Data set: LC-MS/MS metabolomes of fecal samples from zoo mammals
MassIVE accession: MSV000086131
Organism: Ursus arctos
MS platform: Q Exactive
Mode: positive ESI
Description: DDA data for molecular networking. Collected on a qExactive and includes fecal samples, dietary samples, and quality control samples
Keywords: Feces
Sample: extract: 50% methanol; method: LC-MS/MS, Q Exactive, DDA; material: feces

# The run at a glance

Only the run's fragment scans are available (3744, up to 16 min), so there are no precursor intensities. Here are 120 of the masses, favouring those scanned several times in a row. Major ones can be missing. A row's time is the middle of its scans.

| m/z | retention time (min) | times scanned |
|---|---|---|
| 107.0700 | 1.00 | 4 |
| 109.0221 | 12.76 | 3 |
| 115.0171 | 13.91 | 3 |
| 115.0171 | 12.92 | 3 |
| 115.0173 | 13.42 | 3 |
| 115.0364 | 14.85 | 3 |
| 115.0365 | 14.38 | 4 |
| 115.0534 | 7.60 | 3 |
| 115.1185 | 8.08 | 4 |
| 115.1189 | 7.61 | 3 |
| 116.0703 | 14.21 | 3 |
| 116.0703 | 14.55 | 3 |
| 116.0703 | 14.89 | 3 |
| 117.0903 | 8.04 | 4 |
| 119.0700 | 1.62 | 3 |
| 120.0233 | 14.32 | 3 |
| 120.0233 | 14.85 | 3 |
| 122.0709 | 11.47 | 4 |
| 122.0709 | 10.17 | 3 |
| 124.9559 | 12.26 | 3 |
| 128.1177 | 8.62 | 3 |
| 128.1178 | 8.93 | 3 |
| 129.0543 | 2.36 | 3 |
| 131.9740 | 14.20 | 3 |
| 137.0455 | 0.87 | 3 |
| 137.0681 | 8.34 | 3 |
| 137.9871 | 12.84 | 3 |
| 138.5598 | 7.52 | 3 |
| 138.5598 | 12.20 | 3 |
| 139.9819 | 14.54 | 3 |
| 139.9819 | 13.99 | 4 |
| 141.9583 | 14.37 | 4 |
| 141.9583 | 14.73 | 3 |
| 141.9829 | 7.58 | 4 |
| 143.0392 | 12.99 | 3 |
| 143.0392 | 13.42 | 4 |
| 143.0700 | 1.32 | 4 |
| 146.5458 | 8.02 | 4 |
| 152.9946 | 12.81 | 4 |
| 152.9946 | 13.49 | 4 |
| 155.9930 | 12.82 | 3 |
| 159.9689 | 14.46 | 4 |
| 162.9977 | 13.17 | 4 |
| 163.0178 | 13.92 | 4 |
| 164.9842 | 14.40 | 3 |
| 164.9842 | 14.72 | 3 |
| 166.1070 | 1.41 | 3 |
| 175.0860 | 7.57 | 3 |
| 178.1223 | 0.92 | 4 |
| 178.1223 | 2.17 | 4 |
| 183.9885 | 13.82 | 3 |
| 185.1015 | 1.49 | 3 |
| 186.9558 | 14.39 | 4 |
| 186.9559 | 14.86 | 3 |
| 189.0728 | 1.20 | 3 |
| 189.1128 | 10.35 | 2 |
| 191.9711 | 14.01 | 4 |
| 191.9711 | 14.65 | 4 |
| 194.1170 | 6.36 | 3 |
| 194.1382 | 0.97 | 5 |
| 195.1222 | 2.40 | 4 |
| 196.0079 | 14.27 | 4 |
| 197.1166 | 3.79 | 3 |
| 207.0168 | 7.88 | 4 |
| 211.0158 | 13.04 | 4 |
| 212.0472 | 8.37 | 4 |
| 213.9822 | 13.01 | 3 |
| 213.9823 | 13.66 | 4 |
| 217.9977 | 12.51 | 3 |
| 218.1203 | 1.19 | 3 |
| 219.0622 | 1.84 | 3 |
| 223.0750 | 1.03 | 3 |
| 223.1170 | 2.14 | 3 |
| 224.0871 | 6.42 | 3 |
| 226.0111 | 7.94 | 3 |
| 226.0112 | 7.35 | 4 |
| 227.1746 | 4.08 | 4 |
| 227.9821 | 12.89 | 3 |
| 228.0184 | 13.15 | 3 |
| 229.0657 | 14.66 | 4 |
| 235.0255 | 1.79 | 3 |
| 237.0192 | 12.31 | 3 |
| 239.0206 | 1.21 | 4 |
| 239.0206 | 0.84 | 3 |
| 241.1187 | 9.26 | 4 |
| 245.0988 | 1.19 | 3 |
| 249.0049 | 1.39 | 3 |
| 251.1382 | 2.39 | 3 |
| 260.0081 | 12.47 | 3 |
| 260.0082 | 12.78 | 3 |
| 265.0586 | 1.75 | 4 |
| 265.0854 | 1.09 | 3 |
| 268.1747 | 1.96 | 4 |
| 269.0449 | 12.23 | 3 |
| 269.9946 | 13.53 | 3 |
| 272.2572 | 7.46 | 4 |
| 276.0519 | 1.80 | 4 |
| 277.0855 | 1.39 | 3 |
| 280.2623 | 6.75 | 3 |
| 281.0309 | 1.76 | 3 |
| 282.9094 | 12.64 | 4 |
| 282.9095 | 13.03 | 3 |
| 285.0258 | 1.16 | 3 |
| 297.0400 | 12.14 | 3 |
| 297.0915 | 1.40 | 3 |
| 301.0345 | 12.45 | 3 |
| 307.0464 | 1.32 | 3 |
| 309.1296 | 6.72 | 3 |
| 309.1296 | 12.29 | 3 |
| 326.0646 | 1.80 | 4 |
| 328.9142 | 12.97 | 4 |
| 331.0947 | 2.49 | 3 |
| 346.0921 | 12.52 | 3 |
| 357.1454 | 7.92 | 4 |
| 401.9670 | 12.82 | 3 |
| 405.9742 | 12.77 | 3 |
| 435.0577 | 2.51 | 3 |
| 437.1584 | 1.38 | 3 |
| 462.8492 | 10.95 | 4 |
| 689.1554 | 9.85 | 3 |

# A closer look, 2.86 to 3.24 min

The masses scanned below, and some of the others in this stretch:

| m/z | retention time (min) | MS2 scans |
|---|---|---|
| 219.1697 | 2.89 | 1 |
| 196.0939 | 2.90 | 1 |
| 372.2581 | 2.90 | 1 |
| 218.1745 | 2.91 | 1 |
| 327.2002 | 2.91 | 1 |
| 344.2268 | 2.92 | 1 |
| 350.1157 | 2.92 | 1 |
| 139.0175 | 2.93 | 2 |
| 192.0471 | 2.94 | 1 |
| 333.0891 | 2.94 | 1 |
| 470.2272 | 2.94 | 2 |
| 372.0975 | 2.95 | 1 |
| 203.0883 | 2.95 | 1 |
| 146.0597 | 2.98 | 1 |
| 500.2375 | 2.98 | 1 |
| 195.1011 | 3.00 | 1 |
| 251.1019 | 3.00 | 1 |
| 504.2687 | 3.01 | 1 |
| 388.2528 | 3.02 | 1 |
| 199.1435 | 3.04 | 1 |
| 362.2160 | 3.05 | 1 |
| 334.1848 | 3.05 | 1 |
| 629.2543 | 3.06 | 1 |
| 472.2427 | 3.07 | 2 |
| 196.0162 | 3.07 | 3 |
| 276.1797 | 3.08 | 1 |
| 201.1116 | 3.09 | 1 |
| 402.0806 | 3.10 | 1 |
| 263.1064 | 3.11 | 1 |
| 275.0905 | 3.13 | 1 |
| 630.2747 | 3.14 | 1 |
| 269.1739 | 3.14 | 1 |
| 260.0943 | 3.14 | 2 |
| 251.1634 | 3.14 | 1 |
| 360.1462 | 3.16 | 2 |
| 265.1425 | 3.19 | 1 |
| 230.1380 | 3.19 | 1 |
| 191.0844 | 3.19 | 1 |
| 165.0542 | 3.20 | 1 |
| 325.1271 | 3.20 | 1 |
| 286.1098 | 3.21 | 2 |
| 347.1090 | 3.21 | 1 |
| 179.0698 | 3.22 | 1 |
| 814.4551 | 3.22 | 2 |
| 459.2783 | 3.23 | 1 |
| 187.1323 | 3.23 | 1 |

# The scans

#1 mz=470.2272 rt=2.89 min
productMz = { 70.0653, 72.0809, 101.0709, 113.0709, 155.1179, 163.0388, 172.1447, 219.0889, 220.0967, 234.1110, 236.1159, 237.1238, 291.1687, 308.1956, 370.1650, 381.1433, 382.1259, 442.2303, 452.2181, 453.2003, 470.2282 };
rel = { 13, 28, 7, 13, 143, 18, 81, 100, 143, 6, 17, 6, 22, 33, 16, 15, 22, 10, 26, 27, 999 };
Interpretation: Ion C25H32N3O6+, likely [M+H]+ of C25H31N3O6; structure open. (p = 0.96)

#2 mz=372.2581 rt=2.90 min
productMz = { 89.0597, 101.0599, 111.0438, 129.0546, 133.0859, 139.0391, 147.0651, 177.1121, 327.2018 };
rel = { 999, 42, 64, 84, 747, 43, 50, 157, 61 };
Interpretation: Peaks explained: 327.2018 C14H31O8+, 177.1121 C8H17O4+, 133.0859 C6H13O3+, 129.0546 C6H9O3+, 111.0438 C6H7O2+, 89.0597 C4H9O2+. Ion C16H38NO8+, likely [M+NH4]+ of C16H34O8; structure open. (p = 0.97) Likely class: Organooxygen compounds.

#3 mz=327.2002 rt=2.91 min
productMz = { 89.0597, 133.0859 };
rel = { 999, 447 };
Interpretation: Likely heptaethylene glycol, OCCOCCOCCOCCOCCOCCOCCO (C14H30O8, [M+H]+). (p = 0.85). Likely class: Organooxygen compounds.
Structure candidates for C14H30O8 [M+H]+, most likely first: heptaethylene glycol, OCCOCCOCCOCCOCCOCCOCCO: 0.85; not listed: 0.15

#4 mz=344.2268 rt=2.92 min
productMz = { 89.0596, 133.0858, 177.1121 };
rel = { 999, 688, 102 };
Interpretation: Appears at about the same time as scan 3, and the two masses fit one molecule, C14H30O8, as [M+H]+ there and [M+NH4]+ here. Fragment formulas: 177.1121 C8H17O4+, 133.0858 C6H13O3+, 89.0596 C4H9O2+. Best structure, with high confidence: heptaethylene glycol, OCCOCCOCCOCCOCCOCCOCCO (C14H30O8, [M+NH4]+). (p = 0.93).
Structure candidates for C14H30O8 [M+NH4]+, most likely first: heptaethylene glycol, OCCOCCOCCOCCOCCOCCOCCO: 0.93; not listed: 0.07

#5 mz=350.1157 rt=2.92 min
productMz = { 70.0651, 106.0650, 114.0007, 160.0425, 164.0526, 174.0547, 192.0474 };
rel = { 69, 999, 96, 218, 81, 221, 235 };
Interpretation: Level 2: Ampicillin | C16H19N3O4S | [M+H]+ | CC1(C)SC2C(NC(=O)C(N)c3ccccc3)C(=O)N2C1C(=O)O No standard was run, so an isomer is possible.

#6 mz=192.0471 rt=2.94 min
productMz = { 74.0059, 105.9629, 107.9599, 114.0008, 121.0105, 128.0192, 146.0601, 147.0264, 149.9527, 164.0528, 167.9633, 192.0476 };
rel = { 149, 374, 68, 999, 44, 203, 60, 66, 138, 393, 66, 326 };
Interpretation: Tentative composition C10H10NOS+. The call may need more than this one scan. (p = 0.82)

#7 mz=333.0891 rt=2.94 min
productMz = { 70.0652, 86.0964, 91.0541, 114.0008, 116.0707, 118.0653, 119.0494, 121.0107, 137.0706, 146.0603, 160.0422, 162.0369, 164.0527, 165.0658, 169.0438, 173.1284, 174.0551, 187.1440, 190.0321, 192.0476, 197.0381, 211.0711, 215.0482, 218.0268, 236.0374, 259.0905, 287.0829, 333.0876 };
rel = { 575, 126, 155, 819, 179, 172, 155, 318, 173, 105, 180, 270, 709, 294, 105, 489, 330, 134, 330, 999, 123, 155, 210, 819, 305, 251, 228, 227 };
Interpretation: Ion C16H17N2O4S+, likely [M+H]+ of C16H16N2O4S; structure open. (p = 0.76).
Structure candidates for C16H18N2O5S [M+H-H2O]+, most likely first: CC1(C)SC2C(NC(=O)C(O)c3ccccc3)C(=O)N2C1C(=O)O: 0.11; not listed: 0.89

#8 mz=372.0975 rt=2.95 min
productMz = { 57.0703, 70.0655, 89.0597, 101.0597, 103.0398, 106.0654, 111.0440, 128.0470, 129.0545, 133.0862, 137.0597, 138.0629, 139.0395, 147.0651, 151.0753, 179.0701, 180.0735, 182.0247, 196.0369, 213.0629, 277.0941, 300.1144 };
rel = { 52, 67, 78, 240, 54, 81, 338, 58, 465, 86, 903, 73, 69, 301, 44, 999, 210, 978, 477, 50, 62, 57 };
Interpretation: Appears at about the same time as scan 5, and the two masses fit one molecule, C16H19N3O4S, as [M+H]+ there and [M+Na]+ here. Tentatively Ampicillin, CC1(C)SC2C(NC(=O)C(N)c3ccccc3)C(=O)N2C1C(=O)O or a related isomer (C16H19N3O4S, [M+Na]+). (p = 0.67)

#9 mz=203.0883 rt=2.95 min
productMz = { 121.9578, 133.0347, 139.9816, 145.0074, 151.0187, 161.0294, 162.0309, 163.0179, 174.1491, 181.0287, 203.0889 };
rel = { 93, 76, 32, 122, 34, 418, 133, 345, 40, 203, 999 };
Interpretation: Tentative composition C7H16NaO5+. This ion alone may not settle the call. Some main peaks are unassigned, so the spectrum may be mixed.

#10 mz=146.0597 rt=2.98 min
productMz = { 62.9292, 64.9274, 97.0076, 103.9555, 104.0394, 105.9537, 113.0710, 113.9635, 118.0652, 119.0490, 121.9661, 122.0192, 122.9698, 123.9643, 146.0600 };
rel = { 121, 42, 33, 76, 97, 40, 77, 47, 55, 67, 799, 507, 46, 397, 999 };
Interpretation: Tentative composition C9H8NO+. May be an in-source fragment. Some main peaks are unassigned, so the spectrum may be mixed.

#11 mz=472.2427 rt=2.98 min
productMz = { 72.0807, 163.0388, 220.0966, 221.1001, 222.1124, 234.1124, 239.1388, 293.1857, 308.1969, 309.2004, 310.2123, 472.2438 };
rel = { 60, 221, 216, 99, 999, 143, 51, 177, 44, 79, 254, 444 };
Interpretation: Tentatively O=C(C=Cc1ccc(O)c(O)c1)NCCCCNCCCNC(=O)CCc1ccc(O)c(O)c1 (C25H33N3O6, [M+H]+). (p = 0.55).
Structure candidates for C25H33N3O6 [M+H]+, most likely first: O=C(C=Cc1ccc(O)c(O)c1)NCCCCNCCCNC(=O)CCc1ccc(O)c(O)c1: 0.55; not listed: 0.45

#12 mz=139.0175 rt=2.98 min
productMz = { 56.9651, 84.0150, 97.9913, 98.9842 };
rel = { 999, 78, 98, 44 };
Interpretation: Probably not a sample metabolite as such: calcium adduct ion, CaC4H7N2O+. (p = 0.92)

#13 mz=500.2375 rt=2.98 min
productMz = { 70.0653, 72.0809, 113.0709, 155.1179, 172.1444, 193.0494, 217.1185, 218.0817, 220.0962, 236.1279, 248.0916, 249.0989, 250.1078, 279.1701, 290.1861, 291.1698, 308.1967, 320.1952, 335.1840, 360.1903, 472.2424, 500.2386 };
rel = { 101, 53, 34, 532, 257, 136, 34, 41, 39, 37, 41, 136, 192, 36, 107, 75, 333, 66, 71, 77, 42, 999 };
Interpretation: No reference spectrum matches. Formula candidates: C26H34N3O7+ 0.72. The first would be C26H33N3O7 as [M+H]+. Small ions: 172.1444 C8H18N3O+, 155.1179 C8H15N2O+, 113.0709 C5H9N2O+, 72.0809 C4H10N+, 70.0653 C4H8N+. Commonly read as 70.0653 (proline immonium), though other structures fit.

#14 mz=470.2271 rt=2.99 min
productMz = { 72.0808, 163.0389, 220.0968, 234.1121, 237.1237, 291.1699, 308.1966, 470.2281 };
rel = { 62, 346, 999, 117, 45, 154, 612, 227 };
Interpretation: Tentatively NCCCN(CCCCNC(=O)C=Cc1ccc(O)c(O)c1)C(=O)C=Cc1ccc(O)c(O)c1 or a related isomer (C25H31N3O6, [M+H]+). (p = 0.53)

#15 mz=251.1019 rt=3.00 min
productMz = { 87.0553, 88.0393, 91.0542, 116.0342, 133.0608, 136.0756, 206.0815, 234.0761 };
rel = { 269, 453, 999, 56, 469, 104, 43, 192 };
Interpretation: Tentatively 4-amino-4-oxo-2-[(2-phenylacetyl)amino]butanoic acid, NC(=O)CC(NC(=O)Cc1ccccc1)C(=O)O (C12H14N2O4, [M+H]+). (p = 0.65).
Structure candidates for C12H14N2O4 [M+H]+, most likely first: 4-amino-4-oxo-2-[(2-phenylacetyl)amino]butanoic acid, NC(=O)CC(NC(=O)Cc1ccccc1)C(=O)O: 0.65; not listed: 0.35

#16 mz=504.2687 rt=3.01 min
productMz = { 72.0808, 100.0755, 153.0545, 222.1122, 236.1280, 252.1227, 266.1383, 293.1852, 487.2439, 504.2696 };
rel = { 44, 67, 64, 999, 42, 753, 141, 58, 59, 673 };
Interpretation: Peaks explained: 487.2439 C26H35N2O7+, 266.1383 C14H20NO4+, 252.1227 C13H18NO4+, 222.1122 C12H16NO3+, 153.0545 C8H9O3+, 100.0755 C5H10NO+. Ion C26H38N3O7+, likely [M+H]+ of C26H37N3O7; structure open. (p = 0.99).
Structure candidates for C26H37N3O7 [M+H]+, most likely first: COc1cc(CCC(=O)NCCCCNCCCNC(=O)CCc2ccc(O)c(O)c2)cc(O)c1O (in silico): 0.07; COc1c(O)ccc(CCC(=O)NCCCCNCCCNC(=O)CCc2ccc(O)c(O)c2)c1O (in silico): 0.03; COc1cc(O)c(CCC(=O)NCCCCNCCCNC(=O)CCc2ccc(O)c(O)c2)cc1O (in silico): 0.03; not listed: 0.87

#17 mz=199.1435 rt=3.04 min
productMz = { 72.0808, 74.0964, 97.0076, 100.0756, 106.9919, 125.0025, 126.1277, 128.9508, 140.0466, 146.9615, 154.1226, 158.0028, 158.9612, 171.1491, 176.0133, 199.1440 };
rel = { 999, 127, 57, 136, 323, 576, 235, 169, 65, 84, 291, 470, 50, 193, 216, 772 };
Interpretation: Tentative composition C10H19N2O2+. (p = 0.78).
Structure candidates, most likely first: 3,6-Diisopropylpiperazine-2,5-dione, CC(C)C1NC(=O)C(C(C)C)NC1=O as [M+H]+: 0.35; Valylvaline, CC(C)C(N)C(=O)NC(C(=O)O)C(C)C as [M+H-H2O]+: 0.04; 3-ethyl-3-methyl-6-propan-2-ylpiperazine-2,5-dione, CCC1(C)NC(=O)C(C(C)C)NC1=O as [M+H]+: 0.04; not listed: 0.57

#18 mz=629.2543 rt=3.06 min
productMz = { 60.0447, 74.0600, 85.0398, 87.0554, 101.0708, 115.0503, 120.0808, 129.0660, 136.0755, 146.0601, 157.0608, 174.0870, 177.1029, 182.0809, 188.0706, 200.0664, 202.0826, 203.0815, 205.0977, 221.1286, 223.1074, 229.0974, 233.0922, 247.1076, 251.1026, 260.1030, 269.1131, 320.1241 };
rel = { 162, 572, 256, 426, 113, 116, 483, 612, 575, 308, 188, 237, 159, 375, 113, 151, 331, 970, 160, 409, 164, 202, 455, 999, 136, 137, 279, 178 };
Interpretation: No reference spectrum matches. Formula candidates: C29H37N6O10+ 0.12. Small ions: 136.0755 C8H10NO+, 129.0660 C5H9N2O2+, 120.0808 C8H10N+, 87.0554 C3H7N2O+, 74.0600 C3H8NO+. Commonly read as 136.0755 (tyrosine immonium), 120.0808 (phenylalanine immonium), though other structures fit.

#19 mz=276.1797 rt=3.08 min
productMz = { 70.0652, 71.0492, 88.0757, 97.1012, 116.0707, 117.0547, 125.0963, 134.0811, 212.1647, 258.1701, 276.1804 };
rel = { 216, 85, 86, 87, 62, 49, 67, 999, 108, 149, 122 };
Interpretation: Assigned product ions: 134.0811 C5H12NO3+, 70.0652 C4H8N+. Ion C13H26NO5+, likely [M+H]+ of C13H25NO5; structure open. (p = 0.99)

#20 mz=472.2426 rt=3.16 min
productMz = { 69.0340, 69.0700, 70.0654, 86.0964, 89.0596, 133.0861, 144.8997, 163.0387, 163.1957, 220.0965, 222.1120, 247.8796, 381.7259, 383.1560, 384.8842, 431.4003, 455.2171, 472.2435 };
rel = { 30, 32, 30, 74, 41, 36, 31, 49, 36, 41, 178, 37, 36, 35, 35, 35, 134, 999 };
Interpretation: Fragments: 455.2171 C25H31N2O6+, 222.1120 C12H16NO3+, 220.0965 C12H14NO3+, 163.0387 C9H7O3+, 86.0964 C5H12N+, 69.0700 C5H9+. Tentative composition C25H34N3O6+. (p = 0.75)

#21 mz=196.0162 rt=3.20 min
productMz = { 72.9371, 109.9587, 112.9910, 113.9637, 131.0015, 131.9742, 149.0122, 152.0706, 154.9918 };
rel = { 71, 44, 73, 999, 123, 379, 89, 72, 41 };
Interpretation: Probably not a sample metabolite as such: iron adduct ion, FeC6H10N3O+. (p = 0.86)

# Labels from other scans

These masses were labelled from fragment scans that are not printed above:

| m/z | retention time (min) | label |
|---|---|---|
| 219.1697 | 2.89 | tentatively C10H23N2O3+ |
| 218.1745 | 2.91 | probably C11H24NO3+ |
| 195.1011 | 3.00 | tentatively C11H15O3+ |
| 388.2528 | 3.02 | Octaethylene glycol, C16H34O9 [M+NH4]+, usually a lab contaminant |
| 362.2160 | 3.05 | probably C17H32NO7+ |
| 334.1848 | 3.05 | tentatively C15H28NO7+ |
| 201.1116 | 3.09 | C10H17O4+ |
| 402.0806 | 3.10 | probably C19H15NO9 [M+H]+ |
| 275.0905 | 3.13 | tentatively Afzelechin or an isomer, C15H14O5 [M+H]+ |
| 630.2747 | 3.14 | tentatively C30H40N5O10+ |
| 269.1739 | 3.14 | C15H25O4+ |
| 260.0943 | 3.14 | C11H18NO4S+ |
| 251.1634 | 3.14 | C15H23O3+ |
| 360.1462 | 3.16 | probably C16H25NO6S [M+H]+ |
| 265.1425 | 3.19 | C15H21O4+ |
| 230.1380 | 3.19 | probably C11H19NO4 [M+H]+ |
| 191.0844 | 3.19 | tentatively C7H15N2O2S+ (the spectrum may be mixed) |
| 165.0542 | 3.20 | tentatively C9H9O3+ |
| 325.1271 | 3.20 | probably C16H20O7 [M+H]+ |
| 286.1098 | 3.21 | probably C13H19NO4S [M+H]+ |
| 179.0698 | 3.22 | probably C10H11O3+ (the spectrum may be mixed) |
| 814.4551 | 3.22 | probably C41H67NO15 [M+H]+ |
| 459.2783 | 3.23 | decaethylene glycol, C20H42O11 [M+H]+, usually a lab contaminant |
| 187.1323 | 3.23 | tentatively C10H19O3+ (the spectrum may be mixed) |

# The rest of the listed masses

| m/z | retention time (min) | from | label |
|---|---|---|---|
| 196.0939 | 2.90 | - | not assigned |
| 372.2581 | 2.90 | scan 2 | probably C16H34O8 [M+NH4]+ |
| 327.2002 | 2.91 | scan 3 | likely heptaethylene glycol, C14H30O8 [M+H]+, usually a lab contaminant |
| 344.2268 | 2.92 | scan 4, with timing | probably [M+NH4]+ of the molecule that gives 327.2002 (likely heptaethylene glycol), usually a lab contaminant |
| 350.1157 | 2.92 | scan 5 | putatively Ampicillin, C16H19N3O4S [M+H]+ |
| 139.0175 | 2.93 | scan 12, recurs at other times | probably a calcium adduct ion (perhaps background, or a peak's tail) |
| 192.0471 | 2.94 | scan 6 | tentatively C10H10NOS+ |
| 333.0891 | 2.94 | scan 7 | probably C16H16N2O4S [M+H]+ |
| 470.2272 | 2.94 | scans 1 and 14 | tentatively NCCCN(CCCCNC(=O)C=Cc1ccc(O)c(O)c1)C(=O)C=Cc1ccc(O)c(O)c1 or an isomer, C25H31N3O6 [M+H]+ |
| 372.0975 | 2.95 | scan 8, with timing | probably [M+Na]+ of the molecule that gives 350.1157 (putatively Ampicillin) |
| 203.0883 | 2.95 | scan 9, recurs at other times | tentatively C7H16NaO5+ (the spectrum may be mixed) (perhaps background, or a peak's tail) |
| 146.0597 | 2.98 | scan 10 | tentatively C9H8NO+ (the spectrum may be mixed) |
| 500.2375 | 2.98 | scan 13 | not assigned |
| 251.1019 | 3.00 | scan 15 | tentatively 4-amino-4-oxo-2-[(2-phenylacetyl)amino]butanoic acid, C12H14N2O4 [M+H]+ |
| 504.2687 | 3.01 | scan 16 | probably C26H37N3O7 [M+H]+ |
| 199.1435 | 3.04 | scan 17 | tentatively C10H19N2O2+ |
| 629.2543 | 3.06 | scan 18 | not assigned |
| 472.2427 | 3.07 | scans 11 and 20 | tentatively O=C(C=Cc1ccc(O)c(O)c1)NCCCCNCCCNC(=O)CCc1ccc(O)c(O)c1, C25H33N3O6 [M+H]+ |
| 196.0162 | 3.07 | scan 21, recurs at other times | probably an iron adduct ion (perhaps background, or a peak's tail) |
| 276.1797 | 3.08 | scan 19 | probably C13H25NO5 [M+H]+ |
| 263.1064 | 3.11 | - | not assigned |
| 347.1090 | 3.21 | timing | probably [M+Na]+ of the molecule that gives 325.1271 (C16H20O7) |

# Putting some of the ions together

- At 2.91 min, 2 masses probably come from one molecule, likely heptaethylene glycol (C14H30O8), usually a lab contaminant: 327.2002 [M+H]+ and 344.2268 [M+NH4]+.
- At 2.92 min, 2 masses probably come from one molecule, putatively Ampicillin (C16H19N3O4S): 350.1157 [M+H]+ and 372.0975 [M+Na]+.
- At 3.20 min, 2 masses probably come from one molecule, C16H20O7: 325.1271 [M+H]+ and 347.1090 [M+Na]+.